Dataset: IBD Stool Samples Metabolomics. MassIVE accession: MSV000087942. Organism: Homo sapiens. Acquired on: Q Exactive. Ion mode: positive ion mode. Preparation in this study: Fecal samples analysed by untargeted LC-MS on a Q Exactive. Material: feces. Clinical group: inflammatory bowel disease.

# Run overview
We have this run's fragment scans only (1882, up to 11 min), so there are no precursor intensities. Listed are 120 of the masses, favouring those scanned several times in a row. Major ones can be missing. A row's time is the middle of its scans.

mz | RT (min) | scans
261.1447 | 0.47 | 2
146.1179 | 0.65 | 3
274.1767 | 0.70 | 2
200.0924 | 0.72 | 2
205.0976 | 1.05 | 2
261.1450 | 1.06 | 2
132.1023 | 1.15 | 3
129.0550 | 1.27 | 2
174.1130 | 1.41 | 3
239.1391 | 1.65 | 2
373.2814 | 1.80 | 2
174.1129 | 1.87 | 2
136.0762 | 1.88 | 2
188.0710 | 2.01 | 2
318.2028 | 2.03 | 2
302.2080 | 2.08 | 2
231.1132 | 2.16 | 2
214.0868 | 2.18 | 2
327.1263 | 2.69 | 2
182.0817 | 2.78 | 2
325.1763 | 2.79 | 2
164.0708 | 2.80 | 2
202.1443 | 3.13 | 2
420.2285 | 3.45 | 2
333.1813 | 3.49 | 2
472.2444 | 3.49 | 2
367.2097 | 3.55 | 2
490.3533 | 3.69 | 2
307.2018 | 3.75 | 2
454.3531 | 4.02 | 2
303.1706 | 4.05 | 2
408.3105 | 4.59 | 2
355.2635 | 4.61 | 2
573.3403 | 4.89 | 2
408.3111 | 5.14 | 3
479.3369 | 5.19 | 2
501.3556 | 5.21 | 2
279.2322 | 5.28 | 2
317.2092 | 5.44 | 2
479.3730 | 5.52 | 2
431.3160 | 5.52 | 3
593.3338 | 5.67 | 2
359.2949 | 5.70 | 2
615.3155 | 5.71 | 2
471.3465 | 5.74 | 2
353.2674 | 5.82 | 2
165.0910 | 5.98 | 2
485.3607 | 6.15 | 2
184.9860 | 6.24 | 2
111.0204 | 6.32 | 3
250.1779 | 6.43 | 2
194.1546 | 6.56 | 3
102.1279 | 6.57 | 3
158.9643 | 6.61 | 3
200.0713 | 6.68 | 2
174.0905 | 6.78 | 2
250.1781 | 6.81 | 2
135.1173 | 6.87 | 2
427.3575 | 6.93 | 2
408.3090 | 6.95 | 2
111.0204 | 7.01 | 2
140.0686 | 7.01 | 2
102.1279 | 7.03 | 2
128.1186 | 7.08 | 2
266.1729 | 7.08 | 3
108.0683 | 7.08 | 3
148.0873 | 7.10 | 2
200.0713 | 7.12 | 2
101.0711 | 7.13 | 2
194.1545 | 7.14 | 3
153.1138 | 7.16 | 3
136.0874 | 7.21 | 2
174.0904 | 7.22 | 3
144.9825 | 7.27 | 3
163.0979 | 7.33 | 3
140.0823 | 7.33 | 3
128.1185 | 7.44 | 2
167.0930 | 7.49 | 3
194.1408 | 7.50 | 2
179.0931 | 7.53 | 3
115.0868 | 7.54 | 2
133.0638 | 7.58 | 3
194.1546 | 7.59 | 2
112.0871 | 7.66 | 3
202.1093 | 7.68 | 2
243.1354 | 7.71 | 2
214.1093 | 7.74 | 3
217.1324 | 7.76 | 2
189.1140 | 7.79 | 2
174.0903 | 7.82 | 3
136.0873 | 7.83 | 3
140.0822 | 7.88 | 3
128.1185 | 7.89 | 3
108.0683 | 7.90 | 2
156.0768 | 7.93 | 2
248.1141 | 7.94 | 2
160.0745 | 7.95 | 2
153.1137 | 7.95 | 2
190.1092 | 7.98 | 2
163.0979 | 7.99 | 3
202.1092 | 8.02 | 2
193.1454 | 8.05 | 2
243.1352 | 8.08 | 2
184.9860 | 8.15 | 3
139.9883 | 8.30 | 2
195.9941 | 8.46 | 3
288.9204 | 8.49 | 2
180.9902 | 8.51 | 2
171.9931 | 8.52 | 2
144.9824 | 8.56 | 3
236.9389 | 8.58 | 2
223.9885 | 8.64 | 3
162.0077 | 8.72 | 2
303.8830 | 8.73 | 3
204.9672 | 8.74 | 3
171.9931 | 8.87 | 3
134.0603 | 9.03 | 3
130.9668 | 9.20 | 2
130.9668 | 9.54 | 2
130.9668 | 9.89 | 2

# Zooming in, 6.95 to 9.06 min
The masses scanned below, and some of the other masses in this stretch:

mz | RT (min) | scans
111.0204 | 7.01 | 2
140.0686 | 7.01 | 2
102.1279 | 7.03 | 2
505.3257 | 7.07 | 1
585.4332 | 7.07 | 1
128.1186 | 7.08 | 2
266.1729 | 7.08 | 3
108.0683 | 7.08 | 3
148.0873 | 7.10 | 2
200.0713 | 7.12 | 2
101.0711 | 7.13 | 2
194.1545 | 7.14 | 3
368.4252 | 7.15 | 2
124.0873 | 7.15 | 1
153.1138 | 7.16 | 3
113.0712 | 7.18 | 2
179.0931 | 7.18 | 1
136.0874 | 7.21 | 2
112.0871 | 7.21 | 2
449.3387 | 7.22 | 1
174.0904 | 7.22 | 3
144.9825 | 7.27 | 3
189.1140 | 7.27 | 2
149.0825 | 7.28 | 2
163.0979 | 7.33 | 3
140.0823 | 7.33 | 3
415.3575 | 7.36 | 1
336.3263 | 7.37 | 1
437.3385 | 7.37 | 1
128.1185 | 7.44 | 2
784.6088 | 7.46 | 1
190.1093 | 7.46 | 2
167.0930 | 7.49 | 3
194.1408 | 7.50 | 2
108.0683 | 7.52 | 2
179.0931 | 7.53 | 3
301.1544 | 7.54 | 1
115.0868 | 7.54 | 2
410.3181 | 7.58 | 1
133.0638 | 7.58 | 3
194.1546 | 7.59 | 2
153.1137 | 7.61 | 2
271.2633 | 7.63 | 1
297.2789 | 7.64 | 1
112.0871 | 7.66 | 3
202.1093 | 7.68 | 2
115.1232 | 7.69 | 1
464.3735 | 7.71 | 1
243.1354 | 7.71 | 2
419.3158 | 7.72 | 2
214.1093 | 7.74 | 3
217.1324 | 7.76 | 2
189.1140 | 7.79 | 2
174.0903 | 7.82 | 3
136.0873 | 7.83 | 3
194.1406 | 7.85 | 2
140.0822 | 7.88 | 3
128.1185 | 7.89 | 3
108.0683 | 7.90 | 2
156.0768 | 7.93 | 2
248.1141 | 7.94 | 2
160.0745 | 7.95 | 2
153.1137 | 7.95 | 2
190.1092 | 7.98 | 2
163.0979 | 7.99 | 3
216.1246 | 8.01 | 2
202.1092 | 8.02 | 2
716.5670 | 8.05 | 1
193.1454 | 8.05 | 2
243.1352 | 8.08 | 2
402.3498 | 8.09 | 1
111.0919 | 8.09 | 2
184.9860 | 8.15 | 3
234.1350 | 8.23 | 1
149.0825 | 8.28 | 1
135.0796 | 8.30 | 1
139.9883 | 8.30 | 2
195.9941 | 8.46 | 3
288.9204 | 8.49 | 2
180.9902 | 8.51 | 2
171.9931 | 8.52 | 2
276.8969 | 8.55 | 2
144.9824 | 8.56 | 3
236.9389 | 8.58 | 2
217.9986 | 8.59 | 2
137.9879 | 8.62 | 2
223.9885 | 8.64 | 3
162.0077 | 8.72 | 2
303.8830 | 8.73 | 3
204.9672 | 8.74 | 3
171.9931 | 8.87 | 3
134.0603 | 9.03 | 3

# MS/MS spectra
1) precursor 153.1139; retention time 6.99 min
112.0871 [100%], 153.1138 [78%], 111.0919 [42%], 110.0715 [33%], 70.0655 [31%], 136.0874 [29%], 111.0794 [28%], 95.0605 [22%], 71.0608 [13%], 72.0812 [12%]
The ion is C7H13N4+.
Annotated peaks: 70.0655 = C4H8N+ loss of C3H5N3 | 71.0608 = C3H7N2+ loss of C4H6N2 | 72.0812 = C4H10N+ loss of C3H3N3 | 95.0605 = C5H7N2+ loss of C2H6N2 | 110.0715 = C5H8N3+ loss of C2H5N | 111.0919 = C6H11N2+ loss of CH2N2 | 112.0871 = C5H10N3+ loss of C2H3N | 136.0874 = C7H10N3+ loss of NH3 | 153.1138 = C7H13N4+ (precursor)

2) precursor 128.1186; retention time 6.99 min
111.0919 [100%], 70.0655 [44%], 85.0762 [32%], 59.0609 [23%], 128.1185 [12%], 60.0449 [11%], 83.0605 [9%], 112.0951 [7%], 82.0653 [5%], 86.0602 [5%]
The ion is C6H14N3+.
Annotated peaks: 59.0609 = C2H7N2+ loss of C4H7N | 70.0655 = C4H8N+ loss of C2H6N2 | 82.0653 = C5H8N+ loss of CH6N2 | 83.0605 = C4H7N2+ loss of C2H7N | 85.0762 = C4H9N2+ loss of C2H5N | 111.0919 = C6H11N2+ loss of NH3 | 128.1185 = C6H14N3+ (precursor)
Chance of each structure for C6H13N3 [M+H]+: 2-(2-methyl-4,5-dihydroimidazol-1-yl)ethanamine, CC1=NCCN1CCN: 10% | none of these: 90%

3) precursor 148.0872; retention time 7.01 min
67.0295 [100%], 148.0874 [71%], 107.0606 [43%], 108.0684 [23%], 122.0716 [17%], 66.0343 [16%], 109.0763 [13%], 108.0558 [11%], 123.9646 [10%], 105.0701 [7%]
Ion formula probably C8H10N3+.
Annotated peaks: 66.0343 = C4H4N+ loss of C4H6N2 | 67.0295 = C3H3N2+ loss of C5H7N | 107.0606 = C6H7N2+ loss of C2H3N | 108.0558 = C5H6N3+ loss of C3H4 | 108.0684 = C6H8N2+• | 109.0763 = C6H9N2+ loss of C2HN | 122.0716 = C6H8N3+ loss of C2H2 | 148.0874 = C8H10N3+ (precursor)

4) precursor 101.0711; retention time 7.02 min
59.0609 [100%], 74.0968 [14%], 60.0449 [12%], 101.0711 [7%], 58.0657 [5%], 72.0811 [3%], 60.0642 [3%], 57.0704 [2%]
C4H9N2O+; most likely C4H8N2O as [M+H]+. No structure assigned. Class: Carboxylic acids and derivatives.
Annotated peaks: 58.0657 = C3H8N+ loss of HNCO | 59.0609 = C2H7N2+ loss of C2H2O | 60.0449 = C2H6NO+ loss of C2H3N | 101.0711 = C4H9N2O+ (precursor)
Chance of each structure for C4H8N2O [M+H]+: CC(=O)N(C)C=N (in silico): 20% | none of these: 80%

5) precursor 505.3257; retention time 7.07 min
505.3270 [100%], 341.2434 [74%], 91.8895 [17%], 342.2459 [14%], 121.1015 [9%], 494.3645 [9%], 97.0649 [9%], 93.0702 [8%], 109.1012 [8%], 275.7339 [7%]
By mass alone: 121.1015 C9H13+, 109.1012 C8H13+, 97.0649 C6H9O+, 93.0702 C7H9+. Formula: undetermined. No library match.

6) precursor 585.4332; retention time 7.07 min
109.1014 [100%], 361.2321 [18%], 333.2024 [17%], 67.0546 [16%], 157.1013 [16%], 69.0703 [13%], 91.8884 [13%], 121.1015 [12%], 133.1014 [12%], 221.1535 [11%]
[M+H]+ of C40H56O3; a weak lead is Antheraxanthin, CC(C=CC=C(C)C=CC1=C(C)CC(O)CC1(C)C)=CC=CC=C(C)C=CC=C(C)C=CC12OC1(C)CC(O)CC2(C)C or something close to it. Class: Prenol lipids.
Annotated peaks: 67.0546 = C5H7+ | 69.0703 = C5H9+ | 109.1014 = C8H13+ | 121.1015 = C9H13+ | 133.1014 = C10H13+ | 157.1013 = C12H13+ | 221.1535 = C14H21O2+

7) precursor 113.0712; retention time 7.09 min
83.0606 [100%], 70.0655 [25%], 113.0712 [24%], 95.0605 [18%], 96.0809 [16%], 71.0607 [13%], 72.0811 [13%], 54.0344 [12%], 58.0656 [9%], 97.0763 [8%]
C5H9N2O+; most likely C5H8N2O as [M+H]+. No structure assigned.
Annotated peaks: 54.0344 = C3H4N+ loss of C2H5NO | 58.0656 = C3H8N+ loss of C2HNO | 70.0655 = C4H8N+ loss of HNCO | 71.0607 = C3H7N2+ loss of C2H2O | 83.0606 = C4H7N2+ loss of CH2O | 95.0605 = C5H7N2+ loss of H2O | 113.0712 = C5H9N2O+ (precursor)

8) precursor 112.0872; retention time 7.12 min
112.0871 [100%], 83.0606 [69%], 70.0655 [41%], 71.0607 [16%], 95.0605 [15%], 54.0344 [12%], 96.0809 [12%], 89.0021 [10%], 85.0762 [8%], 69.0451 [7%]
The ion is C5H10N3+.
Annotated peaks: 54.0344 = C3H4N+ loss of C2H6N2 | 69.0451 = C3H5N2+ loss of C2H5N | 70.0655 = C4H8N+ loss of CH2N2 | 71.0607 = C3H7N2+ loss of C2H3N | 83.0606 = C4H7N2+ loss of CH3N | 85.0762 = C4H9N2+ loss of HCN | 95.0605 = C5H7N2+ loss of NH3 | 112.0871 = C5H10N3+ (precursor)

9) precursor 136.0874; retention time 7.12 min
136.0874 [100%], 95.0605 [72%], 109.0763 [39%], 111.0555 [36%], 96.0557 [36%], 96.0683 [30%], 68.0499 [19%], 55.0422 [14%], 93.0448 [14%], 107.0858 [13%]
The ion is C7H10N3+.
Annotated peaks: 68.0499 = C4H6N+ loss of C3H4N2 | 93.0448 = C5H5N2+ loss of C2H5N | 95.0605 = C5H7N2+ loss of C2H3N | 96.0557 = C4H6N3+ loss of C3H4 | 109.0763 = C6H9N2+ loss of HCN | 136.0874 = C7H10N3+ (precursor)

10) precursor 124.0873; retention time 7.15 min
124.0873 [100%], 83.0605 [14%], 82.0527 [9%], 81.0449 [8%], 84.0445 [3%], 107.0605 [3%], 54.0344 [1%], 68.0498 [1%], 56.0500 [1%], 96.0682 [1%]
The ion is C6H10N3+.
Annotated peaks: 54.0344 = C3H4N+ loss of C3H6N2 | 56.0500 = C3H6N+ loss of C3H4N2 | 68.0498 = C4H6N+ loss of C2H4N2 | 81.0449 = C4H5N2+ loss of C2H5N | 83.0605 = C4H7N2+ loss of C2H3N | 107.0605 = C6H7N2+ loss of NH3 | 124.0873 = C6H10N3+ (precursor)

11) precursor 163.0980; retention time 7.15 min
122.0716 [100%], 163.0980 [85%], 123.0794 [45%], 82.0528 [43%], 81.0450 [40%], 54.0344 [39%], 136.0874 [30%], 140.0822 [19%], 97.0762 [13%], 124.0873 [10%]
The ion is C8H11N4+.
Annotated peaks: 54.0344 = C3H4N+ | 81.0450 = C4H5N2+ loss of C4H6N2 | 97.0762 = C5H9N2+ loss of C3H2N2 | 122.0716 = C6H8N3+ loss of C2H3N | 123.0794 = C6H9N3+• | 124.0873 = C6H10N3+ loss of C2HN | 136.0874 = C7H10N3+ loss of HCN | 163.0980 = C8H11N4+ (precursor)

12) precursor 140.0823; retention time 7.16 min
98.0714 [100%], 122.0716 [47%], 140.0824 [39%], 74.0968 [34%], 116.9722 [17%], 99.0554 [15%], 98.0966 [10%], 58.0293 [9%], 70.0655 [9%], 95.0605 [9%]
C6H10N3O+; most likely C6H9N3O as [M+H]+. No structure assigned.
Annotated peaks: 58.0293 = C2H4NO+ loss of C4H6N2 | 70.0655 = C4H8N+ loss of C2H2N2O | 95.0605 = C5H7N2+ loss of CH3NO | 98.0714 = C4H8N3+ loss of C2H2O | 99.0554 = C4H7N2O+ loss of C2H3N | 122.0716 = C6H8N3+ loss of H2O | 140.0824 = C6H10N3O+ (precursor)

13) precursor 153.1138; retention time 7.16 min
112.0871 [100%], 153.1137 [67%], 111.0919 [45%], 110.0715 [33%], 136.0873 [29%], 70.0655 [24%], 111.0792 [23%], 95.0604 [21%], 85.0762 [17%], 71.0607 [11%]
The ion is C7H13N4+.
Annotated peaks: 70.0655 = C4H8N+ loss of C3H5N3 | 71.0607 = C3H7N2+ loss of C4H6N2 | 85.0762 = C4H9N2+ loss of C3H4N2 | 95.0604 = C5H7N2+ loss of C2H6N2 | 110.0715 = C5H8N3+ loss of C2H5N | 111.0919 = C6H11N2+ loss of CH2N2 | 112.0871 = C5H10N3+ loss of C2H3N | 136.0873 = C7H10N3+ loss of NH3 | 153.1137 = C7H13N4+ (precursor)

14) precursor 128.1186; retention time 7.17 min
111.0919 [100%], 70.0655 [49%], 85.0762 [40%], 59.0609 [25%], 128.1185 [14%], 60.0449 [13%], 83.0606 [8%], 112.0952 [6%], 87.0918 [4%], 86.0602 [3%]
The ion is C6H14N3+.
Annotated peaks: 59.0609 = C2H7N2+ loss of C4H7N | 70.0655 = C4H8N+ loss of C2H6N2 | 83.0606 = C4H7N2+ loss of C2H7N | 85.0762 = C4H9N2+ loss of C2H5N | 87.0918 = C4H11N2+ loss of C2H3N | 111.0919 = C6H11N2+ loss of NH3 | 128.1185 = C6H14N3+ (precursor)
Chance of each structure for C6H13N3 [M+H]+: 2-(2-methyl-4,5-dihydroimidazol-1-yl)ethanamine, CC1=NCCN1CCN: 10% | none of these: 90%

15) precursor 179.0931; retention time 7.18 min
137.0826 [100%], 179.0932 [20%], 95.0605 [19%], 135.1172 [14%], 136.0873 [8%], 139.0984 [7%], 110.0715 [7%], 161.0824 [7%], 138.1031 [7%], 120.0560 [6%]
Ion formula probably C8H11N4O+.
Annotated peaks: 95.0605 = C5H7N2+ loss of C3H4N2O | 110.0715 = C5H8N3+ loss of C3H3NO | 120.0560 = C6H6N3+ loss of C2H5NO | 136.0873 = C7H10N3+ loss of HNCO | 137.0826 = C6H9N4+ loss of C2H2O | 161.0824 = C8H9N4+ loss of H2O | 179.0932 = C8H11N4O+ (precursor)

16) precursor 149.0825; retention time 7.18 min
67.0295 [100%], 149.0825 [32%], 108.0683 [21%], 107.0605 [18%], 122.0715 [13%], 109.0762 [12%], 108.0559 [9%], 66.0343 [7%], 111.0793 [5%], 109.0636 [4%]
The ion is C7H9N4+.
Annotated peaks: 66.0343 = C4H4N+ loss of C3H5N3 | 67.0295 = C3H3N2+ loss of C4H6N2 | 107.0605 = C6H7N2+ loss of CH2N2 | 108.0559 = C5H6N3+ loss of C2H3N | 108.0683 = C6H8N2+• | 109.0762 = C6H9N2+ loss of CN2 | 122.0715 = C6H8N3+ loss of HCN | 149.0825 = C7H9N4+ (precursor)

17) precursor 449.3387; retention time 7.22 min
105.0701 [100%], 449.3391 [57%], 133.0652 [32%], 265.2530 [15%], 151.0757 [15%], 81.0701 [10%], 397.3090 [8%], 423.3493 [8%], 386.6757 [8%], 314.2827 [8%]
Ion formula probably C29H46NaO2+. Another ion of the same compound would help confirm this.
Annotated peaks: 81.0701 = C6H9+ | 105.0701 = C8H9+ | 133.0652 = C9H9O+ | 151.0757 = C9H11O2+ | 265.2530 = C18H33O+ | 397.3090 = C25H42NaO2+ loss of C4H4 | 449.3391 = C29H46NaO2+ (precursor)

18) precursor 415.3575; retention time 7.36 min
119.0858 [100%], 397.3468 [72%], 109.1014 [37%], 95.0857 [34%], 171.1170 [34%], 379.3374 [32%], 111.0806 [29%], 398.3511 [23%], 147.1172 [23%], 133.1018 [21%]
The ion is C28H47O2+.
Annotated peaks: 95.0857 = C7H11+ | 109.1014 = C8H13+ | 111.0806 = C7H11O+ | 119.0858 = C9H11+ | 133.1018 = C10H13+ | 147.1172 = C11H15+ | 171.1170 = C13H15+ | 379.3374 = C28H43+ loss of 2 H2O | 397.3468 = C28H45O+ loss of H2O

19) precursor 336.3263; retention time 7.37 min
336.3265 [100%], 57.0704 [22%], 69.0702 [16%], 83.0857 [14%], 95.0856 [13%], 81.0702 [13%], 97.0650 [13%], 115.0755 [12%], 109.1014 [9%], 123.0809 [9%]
Ion formula probably C22H42NO+.
Annotated peaks: 57.0704 = C4H9+ | 69.0702 = C5H9+ | 81.0702 = C6H9+ | 83.0857 = C6H11+ | 95.0856 = C7H11+ | 97.0650 = C6H9O+ | 109.1014 = C8H13+ | 123.0809 = C8H11O+ | 336.3265 = C22H42NO+ (precursor)

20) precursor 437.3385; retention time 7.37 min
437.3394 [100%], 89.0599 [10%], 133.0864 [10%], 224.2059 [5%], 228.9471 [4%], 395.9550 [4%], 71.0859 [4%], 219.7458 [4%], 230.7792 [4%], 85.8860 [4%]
The ion is C28H46NaO2+. Another ion of the same compound would help confirm this.

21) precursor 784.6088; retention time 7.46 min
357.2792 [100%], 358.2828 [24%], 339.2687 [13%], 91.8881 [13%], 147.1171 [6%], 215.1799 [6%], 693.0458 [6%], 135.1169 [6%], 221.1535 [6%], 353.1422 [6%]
Ion formula probably C48H82NO7+.
Annotated peaks: 135.1169 = C10H15+ | 147.1171 = C11H15+ | 215.1799 = C16H23+ | 221.1535 = C14H21O2+ | 339.2687 = C24H35O+ | 357.2792 = C24H37O2+
Chance of each structure for C48H78O7 [M+NH4]+: CC(CCC(=O)O)C1CCC2C3C(O)CC4CC(OC(=O)CCC(C)C5CCC6C7CCC8CC(O)CCC8(C)C7CC(O)C56C)CCC4(C)C3CCC12C: 15% | CC(CCC(=O)OC1CCC2(C)C(C1)CC(O)C1C2CCC2(C)C(C(C)CCC(=O)O)CCC12)C1CCC2C3C(O)CC4CC(O)CCC4(C)C3CCC12C: 12% | CC(CCC(=O)OC(=O)CCC(C)C1CCC2C3C(O)CC4CC(O)CCC4(C)C3CCC12C)C1CCC2C3C(O)CC4CC(O)CCC4(C)C3CCC12C: 3% | none of these: 70%

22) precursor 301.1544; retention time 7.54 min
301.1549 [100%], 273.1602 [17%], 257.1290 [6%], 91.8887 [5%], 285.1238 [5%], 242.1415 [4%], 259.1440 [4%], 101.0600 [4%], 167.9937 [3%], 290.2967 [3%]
C17H21N2O3+; most likely C17H20N2O3 as [M+H]+. No structure assigned. This scan alone may not settle the call.
Annotated peaks: 101.0600 = C5H9O2+ | 242.1415 = C15H18N2O+• | 257.1290 = C15H17N2O2+ loss of C2H4O | 259.1440 = C15H19N2O2+ loss of C2H2O | 273.1602 = C16H21N2O2+ loss of CO | 285.1238 = C16H17N2O3+ loss of CH4 | 301.1549 = C17H21N2O3+ (precursor)

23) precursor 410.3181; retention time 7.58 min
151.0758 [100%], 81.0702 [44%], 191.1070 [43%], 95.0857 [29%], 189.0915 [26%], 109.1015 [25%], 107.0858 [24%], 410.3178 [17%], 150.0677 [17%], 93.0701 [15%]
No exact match. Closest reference: delta-Tocotrienol, CC(C)=CCCC(C)=CCCC(C)=CCCC1(C)CCc2cc(O)cc(C)c2O1 ([M]+ 396.3023), shifted by +14.0157 (+CH2). Ion formula C28H42O2+. Most simply one more CH2 (methylated form or homolog), position undetermined. Treat the relationship as a lead only.
Annotated peaks: 81.0702 = C6H9+ | 93.0701 = C7H9+ | 95.0857 = C7H11+ | 107.0858 = C8H11+ | 109.1015 = C8H13+ | 151.0758 = C9H11O2+ | 189.0915 = C12H13O2+ | 191.1070 = C12H15O2+ | 410.3178 = C28H42O2+ (precursor)

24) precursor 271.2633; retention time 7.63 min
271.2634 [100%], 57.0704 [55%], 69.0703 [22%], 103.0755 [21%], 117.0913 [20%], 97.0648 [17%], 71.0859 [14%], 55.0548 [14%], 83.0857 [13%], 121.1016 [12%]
C17H35O2+; most likely C17H34O2 as [M+H]+. No structure assigned. Class: Fatty Acyls.
Annotated peaks: 55.0548 = C4H7+ | 57.0704 = C4H9+ | 69.0703 = C5H9+ | 71.0859 = C5H11+ | 83.0857 = C6H11+ | 97.0648 = C6H9O+ | 103.0755 = C5H11O2+ | 117.0913 = C6H13O2+ | 121.1016 = C9H13+ | 271.2634 = C17H35O2+ (precursor)
Chance of each structure for C17H34O2 [M+H]+: Methyl hexadecanoate, CCCCCCCCCCCCCCCC(=O)OC: 36% | none of these: 64%

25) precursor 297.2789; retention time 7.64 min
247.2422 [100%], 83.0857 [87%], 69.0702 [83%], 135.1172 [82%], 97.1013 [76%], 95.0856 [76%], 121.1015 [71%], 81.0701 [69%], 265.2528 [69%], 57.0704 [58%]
The ion is C19H37O2+. Class: Fatty Acyls.
Annotated peaks: 57.0704 = C4H9+ | 69.0702 = C5H9+ | 81.0701 = C6H9+ | 83.0857 = C6H11+ | 95.0856 = C7H11+ | 97.1013 = C7H13+ | 121.1015 = C9H13+ | 135.1172 = C10H15+ | 247.2422 = C18H31+ | 265.2528 = C18H33O+ loss of CH4O

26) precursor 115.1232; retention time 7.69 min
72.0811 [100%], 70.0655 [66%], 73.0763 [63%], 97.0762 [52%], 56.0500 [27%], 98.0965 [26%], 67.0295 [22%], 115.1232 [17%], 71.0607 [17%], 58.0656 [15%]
C6H15N2+; most likely C6H14N2 as [M+H]+. No structure assigned.
Annotated peaks: 56.0500 = C3H6N+ loss of C3H9N | 58.0656 = C3H8N+ loss of C3H7N | 70.0655 = C4H8N+ loss of C2H7N | 71.0607 = C3H7N2+ loss of C3H8 | 72.0811 = C4H10N+ loss of C2H5N | 73.0763 = C3H9N2+ loss of C3H6 | 98.0965 = C6H12N+ loss of NH3 | 115.1232 = C6H15N2+ (precursor)

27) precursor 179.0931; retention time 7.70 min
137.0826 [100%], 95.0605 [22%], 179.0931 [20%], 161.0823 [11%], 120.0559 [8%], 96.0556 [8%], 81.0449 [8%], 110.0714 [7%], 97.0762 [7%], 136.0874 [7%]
The ion is C8H11N4O+. This scan alone may not settle the call.
Annotated peaks: 81.0449 = C4H5N2+ loss of C4H6N2O | 95.0605 = C5H7N2+ loss of C3H4N2O | 96.0556 = C4H6N3+ loss of C4H5NO | 97.0762 = C5H9N2+ loss of C3H2N2O | 110.0714 = C5H8N3+ loss of C3H3NO | 120.0559 = C6H6N3+ loss of C2H5NO | 136.0874 = C7H10N3+ loss of HNCO | 137.0826 = C6H9N4+ loss of C2H2O | 161.0823 = C8H9N4+ loss of H2O | 179.0931 = C8H11N4O+ (precursor)

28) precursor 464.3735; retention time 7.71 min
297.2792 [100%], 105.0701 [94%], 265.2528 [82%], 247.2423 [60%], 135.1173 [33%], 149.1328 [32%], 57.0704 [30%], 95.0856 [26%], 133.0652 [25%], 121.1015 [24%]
The ion is C28H50NO4+. Class: Fatty Acyls.
Annotated peaks: 57.0704 = C4H9+ | 95.0856 = C7H11+ | 105.0701 = C8H9+ | 121.1015 = C9H13+ | 133.0652 = C9H9O+ | 135.1173 = C10H15+ | 149.1328 = C11H17+ | 247.2423 = C18H31+ | 265.2528 = C18H33O+ | 297.2792 = C19H37O2+

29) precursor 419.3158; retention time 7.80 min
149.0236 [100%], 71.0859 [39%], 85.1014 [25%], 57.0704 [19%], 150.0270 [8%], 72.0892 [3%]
Ion C26H43O4+; neutral C26H42O4, RDBE 6; structure open.
Annotated peaks: 57.0704 = C4H9+ | 71.0859 = C5H11+ | 85.1014 = C6H13+ | 149.0236 = C8H5O3+

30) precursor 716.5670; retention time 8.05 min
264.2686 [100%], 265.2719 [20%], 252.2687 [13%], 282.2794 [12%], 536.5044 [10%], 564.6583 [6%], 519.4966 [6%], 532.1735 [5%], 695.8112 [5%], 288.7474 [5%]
Tentatively the lipid HexCer 34:1;O3 (C40H77NO9, [M+H]+).
Annotated peaks: 252.2687 = C17H34N+ | 264.2686 = C18H34N+ | 282.2794 = C18H36NO+ | 536.5044 = C34H66NO3+

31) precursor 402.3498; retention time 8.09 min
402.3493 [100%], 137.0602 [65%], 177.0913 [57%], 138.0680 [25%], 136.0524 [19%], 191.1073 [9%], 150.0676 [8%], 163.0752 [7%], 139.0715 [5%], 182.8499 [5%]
By mass alone: 137.0602 C8H9O2+. Tentative formulas, best first: C23H49NO2P+, score 0.17. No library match.

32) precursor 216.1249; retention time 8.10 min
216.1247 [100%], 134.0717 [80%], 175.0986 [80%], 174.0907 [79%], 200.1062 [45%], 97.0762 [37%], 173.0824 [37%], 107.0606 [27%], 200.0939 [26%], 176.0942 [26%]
Ion formula probably C11H14N5+. Another ion of the same compound would help confirm this.
Annotated peaks: 97.0762 = C5H9N2+ | 107.0606 = C6H7N2+ | 134.0717 = C7H8N3+ loss of C4H6N2 | 173.0824 = C9H9N4+ loss of C2H5N | 174.0907 = C9H10N4+• | 175.0986 = C9H11N4+ loss of C2H3N | 200.0939 = C10H10N5+ loss of CH4 | 200.1062 = C11H12N4+• | 216.1247 = C11H14N5+ (precursor)

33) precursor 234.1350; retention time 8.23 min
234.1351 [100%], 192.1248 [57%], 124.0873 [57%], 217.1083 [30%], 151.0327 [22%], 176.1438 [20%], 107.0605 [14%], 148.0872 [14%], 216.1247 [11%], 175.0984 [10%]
The ion is C11H16N5O+.
Annotated peaks: 107.0605 = C6H7N2+ | 124.0873 = C6H10N3+ | 148.0872 = C8H10N3+ loss of C3H6N2O | 175.0984 = C9H11N4+ loss of C2H5NO | 192.1248 = C9H14N5+ loss of C2H2O | 216.1247 = C11H14N5+ loss of H2O | 217.1083 = C11H13N4O+ loss of NH3 | 234.1351 = C11H16N5O+ (precursor)

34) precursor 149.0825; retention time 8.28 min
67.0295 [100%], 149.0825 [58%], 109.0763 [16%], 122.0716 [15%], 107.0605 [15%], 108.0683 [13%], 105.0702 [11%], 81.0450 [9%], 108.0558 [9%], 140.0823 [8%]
C7H9N4+; most likely C7H8N4 as [M+H]+. No structure assigned.
Annotated peaks: 67.0295 = C3H3N2+ loss of C4H6N2 | 81.0450 = C4H5N2+ loss of C3H4N2 | 107.0605 = C6H7N2+ loss of CH2N2 | 108.0558 = C5H6N3+ loss of C2H3N | 108.0683 = C6H8N2+• | 109.0763 = C6H9N2+ loss of CN2 | 122.0716 = C6H8N3+ loss of HCN | 149.0825 = C7H9N4+ (precursor)
Chance of each structure for C7H8N4 [M+H]+: (2,6-dimethylpyrimidin-4-yl)cyanamide, Cc1cc(NC#N)nc(C)n1: 22% | (4,6-Dimethylpyrimidin-2-yl)cyanamide, Cc1cc(C)nc(NC#N)n1: 14% | 5,7-dimethyl-[1,2,4]triazolo[1,5-a]pyrimidine, Cc1cc(C)n2ncnc2n1: 10% | none of these: 54%

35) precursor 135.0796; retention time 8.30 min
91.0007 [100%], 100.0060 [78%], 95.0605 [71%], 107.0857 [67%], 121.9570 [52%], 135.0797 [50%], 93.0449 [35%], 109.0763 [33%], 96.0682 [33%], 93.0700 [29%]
Neutral losses: CO to 107.0857, C2H2O to 93.0700. By mass alone: 107.0857 C8H11+, 95.0605 C5H7N2+, 93.0700 C7H9+, 93.0449 C5H5N2+. Formula: undetermined. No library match.

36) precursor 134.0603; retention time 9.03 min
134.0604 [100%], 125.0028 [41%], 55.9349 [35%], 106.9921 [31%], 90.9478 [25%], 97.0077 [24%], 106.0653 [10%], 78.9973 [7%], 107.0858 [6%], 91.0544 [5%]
The ion is C8H8NO+. This scan alone may not settle the call. Much of the strong signal is not assigned to this ion.

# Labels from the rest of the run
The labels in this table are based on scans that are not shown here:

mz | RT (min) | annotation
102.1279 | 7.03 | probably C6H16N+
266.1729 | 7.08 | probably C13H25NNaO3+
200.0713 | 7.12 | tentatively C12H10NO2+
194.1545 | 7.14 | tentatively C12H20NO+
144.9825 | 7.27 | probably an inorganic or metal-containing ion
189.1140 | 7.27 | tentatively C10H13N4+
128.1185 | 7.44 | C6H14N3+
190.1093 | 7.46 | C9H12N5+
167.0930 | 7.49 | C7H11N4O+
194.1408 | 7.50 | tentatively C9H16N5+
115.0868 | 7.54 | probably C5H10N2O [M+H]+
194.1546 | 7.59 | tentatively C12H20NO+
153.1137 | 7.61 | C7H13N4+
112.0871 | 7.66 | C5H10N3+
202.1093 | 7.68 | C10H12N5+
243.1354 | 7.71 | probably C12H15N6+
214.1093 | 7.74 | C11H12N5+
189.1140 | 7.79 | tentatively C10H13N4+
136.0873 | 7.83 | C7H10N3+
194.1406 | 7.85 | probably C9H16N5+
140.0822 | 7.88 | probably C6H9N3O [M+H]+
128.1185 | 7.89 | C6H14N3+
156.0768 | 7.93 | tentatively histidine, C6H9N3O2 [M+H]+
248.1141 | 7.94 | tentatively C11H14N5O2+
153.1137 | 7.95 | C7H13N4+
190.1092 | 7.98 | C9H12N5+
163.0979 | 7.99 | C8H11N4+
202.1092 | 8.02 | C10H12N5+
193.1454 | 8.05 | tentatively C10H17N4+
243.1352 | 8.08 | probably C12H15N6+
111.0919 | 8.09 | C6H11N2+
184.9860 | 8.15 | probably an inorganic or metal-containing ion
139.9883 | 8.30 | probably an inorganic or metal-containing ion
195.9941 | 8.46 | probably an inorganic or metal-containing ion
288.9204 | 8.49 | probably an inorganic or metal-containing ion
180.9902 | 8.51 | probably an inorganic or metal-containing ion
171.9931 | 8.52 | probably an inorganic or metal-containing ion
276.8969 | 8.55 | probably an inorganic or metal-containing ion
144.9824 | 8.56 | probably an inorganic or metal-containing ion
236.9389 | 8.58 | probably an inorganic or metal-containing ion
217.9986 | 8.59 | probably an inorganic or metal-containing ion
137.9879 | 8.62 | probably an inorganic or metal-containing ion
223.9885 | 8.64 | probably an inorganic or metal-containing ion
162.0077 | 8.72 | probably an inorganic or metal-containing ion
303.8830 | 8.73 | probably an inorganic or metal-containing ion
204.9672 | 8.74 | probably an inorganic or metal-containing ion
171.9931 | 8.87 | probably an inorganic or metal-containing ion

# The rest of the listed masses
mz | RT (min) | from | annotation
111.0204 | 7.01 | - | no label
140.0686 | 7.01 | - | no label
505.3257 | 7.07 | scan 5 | no label
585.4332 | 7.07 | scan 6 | tentatively Antheraxanthin or an isomer, C40H56O3 [M+H]+
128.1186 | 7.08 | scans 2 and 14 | C6H14N3+
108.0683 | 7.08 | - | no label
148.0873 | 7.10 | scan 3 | tentatively C8H10N3+
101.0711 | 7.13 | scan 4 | probably C4H8N2O [M+H]+
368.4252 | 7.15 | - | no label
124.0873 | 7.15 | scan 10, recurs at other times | C6H10N3+ (perhaps background, or a peak's tail)
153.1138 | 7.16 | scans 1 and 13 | C7H13N4+
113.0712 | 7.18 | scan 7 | probably C5H8N2O [M+H]+
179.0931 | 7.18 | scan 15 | tentatively C8H11N4O+
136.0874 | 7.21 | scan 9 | C7H10N3+
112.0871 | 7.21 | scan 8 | C5H10N3+
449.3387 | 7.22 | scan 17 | tentatively C29H46NaO2+
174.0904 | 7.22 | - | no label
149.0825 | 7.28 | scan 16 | C7H9N4+
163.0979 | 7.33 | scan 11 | C8H11N4+
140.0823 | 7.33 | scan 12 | probably C6H9N3O [M+H]+
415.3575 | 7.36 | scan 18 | C28H47O2+
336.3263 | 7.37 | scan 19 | tentatively C22H42NO+
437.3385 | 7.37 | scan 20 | probably C28H46NaO2+
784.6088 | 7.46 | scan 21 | tentatively C48H82NO7+
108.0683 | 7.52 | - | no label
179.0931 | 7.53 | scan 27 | probably C8H11N4O+
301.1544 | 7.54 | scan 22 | probably C17H20N2O3 [M+H]+
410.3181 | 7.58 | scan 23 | C28H42O2+
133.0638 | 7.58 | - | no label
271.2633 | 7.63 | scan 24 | probably C17H34O2 [M+H]+
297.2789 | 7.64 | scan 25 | C19H37O2+
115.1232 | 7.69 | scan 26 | probably C6H14N2 [M+H]+
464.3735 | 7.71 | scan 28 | C28H50NO4+
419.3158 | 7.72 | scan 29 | C26H43O4+
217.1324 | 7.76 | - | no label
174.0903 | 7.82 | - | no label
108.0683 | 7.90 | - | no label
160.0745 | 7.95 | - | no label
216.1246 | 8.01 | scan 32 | tentatively C11H14N5+
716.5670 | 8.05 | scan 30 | tentatively HexCer 34:1;O3, C40H77NO9 [M+H]+
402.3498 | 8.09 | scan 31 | no label
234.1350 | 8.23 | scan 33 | C11H16N5O+
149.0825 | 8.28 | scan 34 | probably C7H8N4 [M+H]+
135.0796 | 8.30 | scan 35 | no label
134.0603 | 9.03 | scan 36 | probably C8H8NO+ (the spectrum may be mixed)